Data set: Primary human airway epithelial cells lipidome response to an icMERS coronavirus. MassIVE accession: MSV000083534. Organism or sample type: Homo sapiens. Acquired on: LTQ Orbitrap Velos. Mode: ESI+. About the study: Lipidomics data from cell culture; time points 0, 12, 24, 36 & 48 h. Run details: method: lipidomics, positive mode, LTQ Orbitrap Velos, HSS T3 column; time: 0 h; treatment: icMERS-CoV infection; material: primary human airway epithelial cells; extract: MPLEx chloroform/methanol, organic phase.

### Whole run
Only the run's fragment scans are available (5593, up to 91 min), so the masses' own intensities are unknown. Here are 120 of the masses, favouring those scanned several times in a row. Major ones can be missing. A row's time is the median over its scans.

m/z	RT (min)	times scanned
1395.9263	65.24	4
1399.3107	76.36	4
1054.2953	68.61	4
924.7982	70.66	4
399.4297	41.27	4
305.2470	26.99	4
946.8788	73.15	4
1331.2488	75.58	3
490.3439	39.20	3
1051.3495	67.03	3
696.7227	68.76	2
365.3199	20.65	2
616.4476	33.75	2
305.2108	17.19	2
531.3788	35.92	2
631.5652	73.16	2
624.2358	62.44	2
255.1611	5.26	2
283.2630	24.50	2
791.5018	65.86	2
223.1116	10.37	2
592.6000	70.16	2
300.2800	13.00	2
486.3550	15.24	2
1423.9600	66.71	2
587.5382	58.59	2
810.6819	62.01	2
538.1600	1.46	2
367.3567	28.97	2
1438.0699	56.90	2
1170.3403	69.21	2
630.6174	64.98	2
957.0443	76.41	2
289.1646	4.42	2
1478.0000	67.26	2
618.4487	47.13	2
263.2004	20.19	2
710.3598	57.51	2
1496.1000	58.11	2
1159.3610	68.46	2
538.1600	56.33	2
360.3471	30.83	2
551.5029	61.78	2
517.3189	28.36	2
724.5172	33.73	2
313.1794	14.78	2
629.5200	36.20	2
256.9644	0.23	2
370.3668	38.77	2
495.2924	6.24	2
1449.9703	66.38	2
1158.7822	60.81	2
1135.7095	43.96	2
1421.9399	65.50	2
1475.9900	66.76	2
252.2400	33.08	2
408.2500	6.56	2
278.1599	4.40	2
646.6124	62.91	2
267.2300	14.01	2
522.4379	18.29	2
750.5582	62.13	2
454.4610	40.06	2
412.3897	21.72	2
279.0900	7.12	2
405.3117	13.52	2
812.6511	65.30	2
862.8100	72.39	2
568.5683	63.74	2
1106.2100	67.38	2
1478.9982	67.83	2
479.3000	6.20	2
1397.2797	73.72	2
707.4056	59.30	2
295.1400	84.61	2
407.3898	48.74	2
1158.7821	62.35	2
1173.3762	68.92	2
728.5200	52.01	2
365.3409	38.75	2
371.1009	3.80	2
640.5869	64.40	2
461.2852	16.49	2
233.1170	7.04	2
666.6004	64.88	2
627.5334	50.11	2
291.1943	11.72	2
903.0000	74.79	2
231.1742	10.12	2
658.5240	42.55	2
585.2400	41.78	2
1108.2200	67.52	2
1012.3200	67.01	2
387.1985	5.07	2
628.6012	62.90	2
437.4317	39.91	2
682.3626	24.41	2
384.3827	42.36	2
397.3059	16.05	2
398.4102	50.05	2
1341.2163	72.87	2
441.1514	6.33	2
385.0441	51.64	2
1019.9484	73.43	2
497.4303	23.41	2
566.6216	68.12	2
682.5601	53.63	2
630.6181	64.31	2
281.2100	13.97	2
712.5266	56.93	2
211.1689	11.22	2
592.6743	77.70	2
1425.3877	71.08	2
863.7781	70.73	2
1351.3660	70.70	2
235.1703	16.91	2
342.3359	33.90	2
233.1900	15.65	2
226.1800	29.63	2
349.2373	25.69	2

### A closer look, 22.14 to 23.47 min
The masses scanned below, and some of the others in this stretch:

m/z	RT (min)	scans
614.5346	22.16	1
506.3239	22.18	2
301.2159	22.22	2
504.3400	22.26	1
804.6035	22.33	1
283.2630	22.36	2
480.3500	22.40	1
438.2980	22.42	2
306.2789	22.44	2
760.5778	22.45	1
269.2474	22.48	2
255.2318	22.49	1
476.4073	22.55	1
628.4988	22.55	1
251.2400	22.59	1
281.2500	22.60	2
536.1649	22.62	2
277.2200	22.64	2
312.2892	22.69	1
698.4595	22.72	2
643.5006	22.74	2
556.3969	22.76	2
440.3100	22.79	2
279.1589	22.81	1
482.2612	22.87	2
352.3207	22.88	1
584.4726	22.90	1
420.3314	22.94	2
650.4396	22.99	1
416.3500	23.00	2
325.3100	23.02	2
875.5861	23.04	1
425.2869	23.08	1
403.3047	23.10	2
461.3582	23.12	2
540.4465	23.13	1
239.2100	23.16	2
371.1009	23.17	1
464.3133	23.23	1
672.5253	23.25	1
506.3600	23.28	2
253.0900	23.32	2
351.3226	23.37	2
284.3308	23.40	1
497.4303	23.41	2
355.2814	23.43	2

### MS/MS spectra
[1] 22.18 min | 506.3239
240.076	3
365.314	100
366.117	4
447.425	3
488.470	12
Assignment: Composition C25H49NO7P+; not identified further. A better scan would help confirm this.

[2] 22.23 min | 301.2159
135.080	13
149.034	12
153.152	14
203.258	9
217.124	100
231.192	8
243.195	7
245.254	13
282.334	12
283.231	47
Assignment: Composition C20H29O2+; not identified further. A better scan would help confirm this.

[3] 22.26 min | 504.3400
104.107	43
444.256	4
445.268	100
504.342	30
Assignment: Likely formula C24H52NO6P ([M+Na]+, ion C24H52NNaO6P+). (p = 0.99). Class: Glycerophospholipids.
Annotated peaks: 104.107 C5H14NO+ | 445.268 C21H43NaO6P+ (C3H9N lost) | 504.342 precursor

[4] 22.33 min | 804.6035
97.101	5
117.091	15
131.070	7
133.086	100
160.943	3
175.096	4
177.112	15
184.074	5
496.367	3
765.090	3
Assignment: Likely formula C40H82O14 ([M+NH4]+, ion C40H86NO14+). (p = 0.84). Class: Organooxygen compounds.
Structure candidates for C40H82O14 [M+NH4]+, most likely first: CCCCCCCCCCCCCCOCCOCCOCCOCCOCCOCCOCCOCCOCCOCCOCCOCCOCCO 51% | something else 49%
Annotated peaks: 97.101 C7H13+ | 117.091 C6H13O2+ | 131.070 C6H11O3+ | 133.086 C6H13O3+ | 177.112 C8H17O4+

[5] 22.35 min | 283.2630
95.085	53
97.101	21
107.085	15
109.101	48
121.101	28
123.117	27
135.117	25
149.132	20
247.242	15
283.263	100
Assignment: Likely formula C18H34O2 ([M+H]+, ion C18H35O2+). (p = 0.93).
Annotated peaks: 95.085 C7H11+ | 97.101 C7H13+ | 107.085 C8H11+ | 109.101 C8H13+ | 121.101 C9H13+ | 123.117 C9H15+ | 135.117 C10H15+ | 149.132 C11H17+ | 247.242 C18H31+ (2 H2O lost) | 283.263 precursor

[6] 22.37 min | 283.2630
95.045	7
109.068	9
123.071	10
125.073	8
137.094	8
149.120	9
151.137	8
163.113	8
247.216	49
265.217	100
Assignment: Ion formula probably C18H35O2+. Some main peaks are unassigned, so the spectrum may be mixed.

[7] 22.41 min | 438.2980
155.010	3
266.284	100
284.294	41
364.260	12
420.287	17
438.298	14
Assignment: LPE O-16:1, C21H44NO6P, [M+H]+ (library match). (ether lysophosphatidylethanolamine).
Annotated peaks: 155.010 C3H8O5P+ | 266.284 C18H36N+ | 284.294 C18H38NO+ | 364.260 C18H39NO4P+ (C3H6O2 lost) | 420.287 C21H43NO5P+ (H2O lost) | 438.298 precursor

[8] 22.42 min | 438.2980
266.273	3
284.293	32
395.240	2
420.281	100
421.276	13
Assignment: Composition C21H45NO6P+; not identified further. A better scan would help confirm this. Some main peaks are unassigned, so the spectrum may be mixed.

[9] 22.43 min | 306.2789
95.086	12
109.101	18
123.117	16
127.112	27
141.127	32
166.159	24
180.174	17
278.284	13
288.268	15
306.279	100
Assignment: Composition C20H36NO+; not identified further. (p = 0.98).
Annotated peaks: 95.086 C7H11+ | 109.101 C8H13+ | 123.117 C9H15+ | 127.112 C8H15O+ | 141.127 C9H17O+ | 166.159 C11H20N+ | 180.174 C12H22N+ | 278.284 C19H36N+ (CO lost) | 288.268 C20H34N+ (H2O lost) | 306.279 precursor

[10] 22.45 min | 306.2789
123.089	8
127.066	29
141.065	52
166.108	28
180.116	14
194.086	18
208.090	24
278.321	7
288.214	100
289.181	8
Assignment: Ion formula probably C20H36NO+. Some main peaks are unassigned, so the spectrum may be mixed.

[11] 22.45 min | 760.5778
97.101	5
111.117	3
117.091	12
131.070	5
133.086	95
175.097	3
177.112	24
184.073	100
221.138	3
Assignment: Fragments with one fitting formula: 133.086 C6H13O3+, 117.091 C6H13O2+. Possible markers: 133.086 (polyethylene glycol unit).

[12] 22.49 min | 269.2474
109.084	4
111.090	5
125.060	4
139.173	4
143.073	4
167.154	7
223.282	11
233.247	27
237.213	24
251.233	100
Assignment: Ion formula probably C17H33O2+.

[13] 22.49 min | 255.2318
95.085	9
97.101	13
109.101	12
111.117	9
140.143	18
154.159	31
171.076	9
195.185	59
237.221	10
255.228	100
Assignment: Losses from the precursor: H2O to 237.221. Fragments with one fitting formula: 111.117 C8H15+, 109.101 C8H13+, 97.101 C7H13+, 95.085 C7H11+.

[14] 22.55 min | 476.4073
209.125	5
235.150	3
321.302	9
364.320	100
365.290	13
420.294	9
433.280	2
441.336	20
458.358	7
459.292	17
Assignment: Tentative formulas, best first: C30H54NO3+, score 0.11.

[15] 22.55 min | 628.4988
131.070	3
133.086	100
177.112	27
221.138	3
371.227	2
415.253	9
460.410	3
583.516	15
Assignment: Tentatively CCCCCCCCCCCCCCOCCOCCOCCOCCOCCOCCOCCOCCOCCO or a related isomer (C32H66O10, [M+NH4]+). (p = 0.51). Class: Organooxygen compounds.
Annotated peaks: 133.086 C6H13O3+ | 177.112 C8H17O4+ | 415.253 C18H39O10+

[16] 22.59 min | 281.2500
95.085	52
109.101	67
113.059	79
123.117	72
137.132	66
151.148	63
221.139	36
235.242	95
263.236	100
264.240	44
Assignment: No confident match or formula.

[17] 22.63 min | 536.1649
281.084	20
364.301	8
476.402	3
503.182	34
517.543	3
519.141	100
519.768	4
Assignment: Likely siloxane background ion. A better scan would help confirm this. (p = 0.93)

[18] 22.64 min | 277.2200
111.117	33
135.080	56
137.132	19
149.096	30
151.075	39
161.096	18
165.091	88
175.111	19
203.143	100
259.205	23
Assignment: Unassigned.

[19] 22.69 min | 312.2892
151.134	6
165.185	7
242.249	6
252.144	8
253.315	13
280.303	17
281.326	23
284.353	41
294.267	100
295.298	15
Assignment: Ion formula probably C19H38NO2+.

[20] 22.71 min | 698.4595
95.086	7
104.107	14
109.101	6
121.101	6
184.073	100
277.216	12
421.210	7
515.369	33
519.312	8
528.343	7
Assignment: Fragments with one fitting formula: 121.101 C9H13+, 109.101 C8H13+, 104.107 C5H14NO+, 95.086 C7H11+.

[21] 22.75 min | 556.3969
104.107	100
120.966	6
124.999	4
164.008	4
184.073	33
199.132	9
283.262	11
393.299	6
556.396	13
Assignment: Tentative formulas, best first: C27H59NO8P+, score 0.86. Top candidate: [M+H]+ of C27H58NO8P. Under C27H59NO8P+: fragments: 393.299 C24H41O4+, 283.262 C18H35O2+, 199.132 C11H19O3+, 184.073 C5H15NO4P+, 104.107 C5H14NO+.

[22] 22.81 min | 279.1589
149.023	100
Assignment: Likely formula C16H22O4 ([M+H]+, ion C16H23O4+). (p = 0.99). Class: Benzene and substituted derivatives.
Annotated peaks: 149.023 C8H5O3+

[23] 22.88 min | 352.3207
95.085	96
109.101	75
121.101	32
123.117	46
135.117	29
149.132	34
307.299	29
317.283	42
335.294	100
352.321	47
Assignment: Composition C22H42NO2+; not identified further. (p = 0.99).
Annotated peaks: 95.085 C7H11+ | 109.101 C8H13+ | 121.101 C9H13+ | 123.117 C9H15+ | 135.117 C10H15+ | 149.132 C11H17+ | 307.299 C21H39O+ (CH3NO lost) | 317.283 C22H37O+ (H2O + NH3 lost) | 335.294 C22H39O2+ (NH3 lost) | 352.321 precursor

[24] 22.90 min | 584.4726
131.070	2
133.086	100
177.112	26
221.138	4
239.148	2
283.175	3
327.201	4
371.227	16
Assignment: Ion formula probably C30H66NO9+. (p = 0.66). Class: Organooxygen compounds.
Structure candidates for C30H62O9 [M+NH4]+, most likely first: CCCCCCCCCCCCCCOCCOCCOCCOCCOCCOCCOCCOCCO 47% | something else 53%
Annotated peaks: 133.086 C6H13O3+ | 177.112 C8H17O4+ | 327.201 C14H31O8+ | 371.227 C16H35O9+

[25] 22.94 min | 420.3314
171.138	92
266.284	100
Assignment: Ion formula probably C22H46NO6+. (p = 0.65).
Annotated peaks: 171.138 C10H19O2+ | 266.284 C18H36N+

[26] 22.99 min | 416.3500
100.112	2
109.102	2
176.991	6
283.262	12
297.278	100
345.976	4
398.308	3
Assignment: Tentative formulas, best first: C27H46NO2+, score 0.45.

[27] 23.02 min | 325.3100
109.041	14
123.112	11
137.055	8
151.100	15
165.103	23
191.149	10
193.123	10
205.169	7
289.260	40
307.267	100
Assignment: Composition C21H41O2+; not identified further. A better scan would help confirm this. Some main peaks are unassigned, so the spectrum may be mixed.

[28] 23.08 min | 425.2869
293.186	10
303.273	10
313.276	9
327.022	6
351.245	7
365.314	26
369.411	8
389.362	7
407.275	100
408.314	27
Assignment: Losses from the precursor: H2O to 407.275.

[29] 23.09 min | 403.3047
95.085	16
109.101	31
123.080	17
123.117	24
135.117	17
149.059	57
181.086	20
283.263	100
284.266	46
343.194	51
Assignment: Fragments with one fitting formula: 135.117 C10H15+, 123.117 C9H15+, 109.101 C8H13+, 95.085 C7H11+.

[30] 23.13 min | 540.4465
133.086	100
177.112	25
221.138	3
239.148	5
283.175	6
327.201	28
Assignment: Likely formula C28H58O8 ([M+NH4]+, ion C28H62NO8+). (p = 0.84). Class: Organooxygen compounds.
Structure candidates for C28H58O8 [M+NH4]+, most likely first: CCCCCCCCCCCCCCOCCOCCOCCOCCOCCOCCOCCO 32% | CCCCCCCCCCCCC(C)OCCOCCOCCOCCOCCOCCOCCO (in silico) 3% | something else 65%
Annotated peaks: 239.148 C10H23O6+ | 283.175 C12H27O7+ | 327.201 C14H31O8+

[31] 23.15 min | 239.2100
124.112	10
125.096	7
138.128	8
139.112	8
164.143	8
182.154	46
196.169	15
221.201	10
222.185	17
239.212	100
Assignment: Likely formula C14H26N2O ([M+H]+, ion C14H27N2O+). (p = 0.72).
Annotated peaks: 124.112 C8H14N+ | 125.096 C8H13O+ | 138.128 C9H16N+ | 139.112 C9H15O+ | 164.143 C11H18N+ (C3H9NO lost) | 182.154 C11H20NO+ (C3H7N lost) | 196.169 C12H22NO+ (C2H5N lost) | 221.201 C14H25N2+ (H2O lost) | 222.185 C14H24NO+ (NH3 lost) | 239.212 precursor

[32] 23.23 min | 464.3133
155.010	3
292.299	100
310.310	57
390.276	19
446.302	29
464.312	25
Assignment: [M+H]+ of LPE O-18:2, C23H46NO6P. (p = 0.94).
Annotated peaks: 292.299 C20H38N+ | 310.310 C20H40NO+ | 390.276 C20H41NO4P+ (C3H6O2 lost) | 446.302 C23H45NO5P+ (H2O lost) | 464.312 precursor

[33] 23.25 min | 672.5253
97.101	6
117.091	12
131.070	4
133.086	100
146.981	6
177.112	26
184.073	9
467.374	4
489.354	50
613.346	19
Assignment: Tentatively CCCCCCCCCCCCCCOCCOCCOCCOCCOCCOCCOCCOCCOCCOCCO or a related isomer (C34H70O11, [M+NH4]+). (p = 0.52). Class: Organooxygen compounds.
Annotated peaks: 97.101 C7H13+ | 117.091 C6H13O2+ | 133.086 C6H13O3+ | 177.112 C8H17O4+

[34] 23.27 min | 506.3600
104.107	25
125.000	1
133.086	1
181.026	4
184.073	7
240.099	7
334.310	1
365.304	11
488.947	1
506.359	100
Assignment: Likely formula C26H52NO6P ([M+H]+, ion C26H53NO6P+). (p = 0.98). Class: Glycerophospholipids.
Annotated peaks: 104.107 C5H14NO+ | 125.000 C2H6O4P+ | 181.026 C5H10O5P+ | 184.073 C5H15NO4P+ | 240.099 C8H19NO5P+ | 365.304 C23H41O3+ | 506.359 precursor

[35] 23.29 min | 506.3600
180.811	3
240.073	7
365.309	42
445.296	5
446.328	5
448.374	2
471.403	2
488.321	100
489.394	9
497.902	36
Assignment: Composition C26H53NO6P+; not identified further. A better scan would help confirm this.

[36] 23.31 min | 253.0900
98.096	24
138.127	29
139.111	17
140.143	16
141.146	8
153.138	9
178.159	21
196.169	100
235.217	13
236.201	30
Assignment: Fragments with one fitting formula: 139.111 C9H15O+.

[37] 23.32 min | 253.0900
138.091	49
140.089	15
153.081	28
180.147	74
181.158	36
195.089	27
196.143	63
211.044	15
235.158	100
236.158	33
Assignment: Losses from the precursor: C3H6 to 211.044.

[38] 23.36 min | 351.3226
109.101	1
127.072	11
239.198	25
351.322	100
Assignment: Likely formula C19H38N6 ([M+H]+, ion C19H39N6+). (p = 0.80).
Structure candidates for C19H38N6 [M+H]+, most likely first: CC(C)(C)CC(C)(C)Nc1nc(N)nc(NC(C)(C)CC(C)(C)C)n1 (in silico) 18% | something else 82%
Annotated peaks: 239.198 C11H23N6+ | 351.322 precursor

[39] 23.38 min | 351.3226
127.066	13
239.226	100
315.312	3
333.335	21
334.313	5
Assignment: Ion formula probably C19H39N6+. A better scan would help confirm this. Some main peaks are unassigned, so the spectrum may be mixed.

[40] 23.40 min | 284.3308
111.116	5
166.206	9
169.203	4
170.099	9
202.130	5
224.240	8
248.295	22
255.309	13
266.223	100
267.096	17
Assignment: Ion formula probably C19H42N+. Some main peaks are unassigned, so the spectrum may be mixed.

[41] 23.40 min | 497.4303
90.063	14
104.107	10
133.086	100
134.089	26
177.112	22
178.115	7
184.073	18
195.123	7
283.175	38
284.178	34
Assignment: Fragments with one fitting formula: 133.086 C6H13O3+, 104.107 C5H14NO+. Possible markers: 133.086 (polyethylene glycol unit).

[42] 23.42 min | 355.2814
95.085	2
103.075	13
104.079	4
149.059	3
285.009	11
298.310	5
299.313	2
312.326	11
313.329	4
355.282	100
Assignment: Fragments with one fitting formula: 103.075 C5H11O2+, 95.085 C7H11+.

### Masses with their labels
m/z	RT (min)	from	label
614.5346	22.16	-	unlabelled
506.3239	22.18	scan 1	probably C25H49NO7P+
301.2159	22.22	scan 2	probably C20H29O2+
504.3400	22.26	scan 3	probably C24H52NO6P [M+Na]+
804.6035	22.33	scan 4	probably C40H82O14 [M+NH4]+
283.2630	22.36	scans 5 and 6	probably C18H34O2 [M+H]+
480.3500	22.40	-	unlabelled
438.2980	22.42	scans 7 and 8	putatively LPE O-16:1, C21H44NO6P [M+H]+
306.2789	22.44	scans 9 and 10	C20H36NO+
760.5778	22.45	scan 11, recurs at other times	unlabelled (perhaps background, or a peak's tail)
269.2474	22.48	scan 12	tentatively C17H33O2+
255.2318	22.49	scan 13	unlabelled
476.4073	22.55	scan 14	unlabelled
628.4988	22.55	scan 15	tentatively CCCCCCCCCCCCCCOCCOCCOCCOCCOCCOCCOCCOCCOCCO or an isomer, C32H66O10 [M+NH4]+, usually a lab contaminant
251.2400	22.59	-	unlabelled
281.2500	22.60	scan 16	unlabelled
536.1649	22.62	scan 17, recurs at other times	probably a siloxane background ion (perhaps background, or a peak's tail)
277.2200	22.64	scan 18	unlabelled
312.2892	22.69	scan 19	tentatively C19H38NO2+
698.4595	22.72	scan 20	unlabelled
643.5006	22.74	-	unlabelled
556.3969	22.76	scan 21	unlabelled
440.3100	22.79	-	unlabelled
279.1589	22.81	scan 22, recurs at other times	probably C16H22O4 [M+H]+ (perhaps background, or a peak's tail)
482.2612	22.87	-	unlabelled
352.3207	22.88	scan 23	C22H42NO2+
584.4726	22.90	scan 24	tentatively C30H66NO9+
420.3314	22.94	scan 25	tentatively C22H46NO6+
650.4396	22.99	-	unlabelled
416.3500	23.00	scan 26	unlabelled
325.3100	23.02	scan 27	probably C21H41O2+ (the spectrum may be mixed)
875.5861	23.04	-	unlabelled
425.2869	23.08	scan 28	unlabelled
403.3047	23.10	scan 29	unlabelled
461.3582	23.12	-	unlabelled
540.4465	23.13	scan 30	probably C28H58O8 [M+NH4]+
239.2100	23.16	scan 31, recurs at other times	probably C14H26N2O [M+H]+ (perhaps background, or a peak's tail)
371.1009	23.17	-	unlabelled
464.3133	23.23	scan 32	LPE O-18:2, C23H46NO6P [M+H]+
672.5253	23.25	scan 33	tentatively CCCCCCCCCCCCCCOCCOCCOCCOCCOCCOCCOCCOCCOCCOCCO or an isomer, C34H70O11 [M+NH4]+, usually a lab contaminant
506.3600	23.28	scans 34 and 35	probably C26H52NO6P [M+H]+
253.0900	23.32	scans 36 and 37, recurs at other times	unlabelled (perhaps background, or a peak's tail)
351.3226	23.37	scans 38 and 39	probably C19H38N6 [M+H]+
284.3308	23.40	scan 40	tentatively C19H42N+ (the spectrum may be mixed)
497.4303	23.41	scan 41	unlabelled
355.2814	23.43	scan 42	unlabelled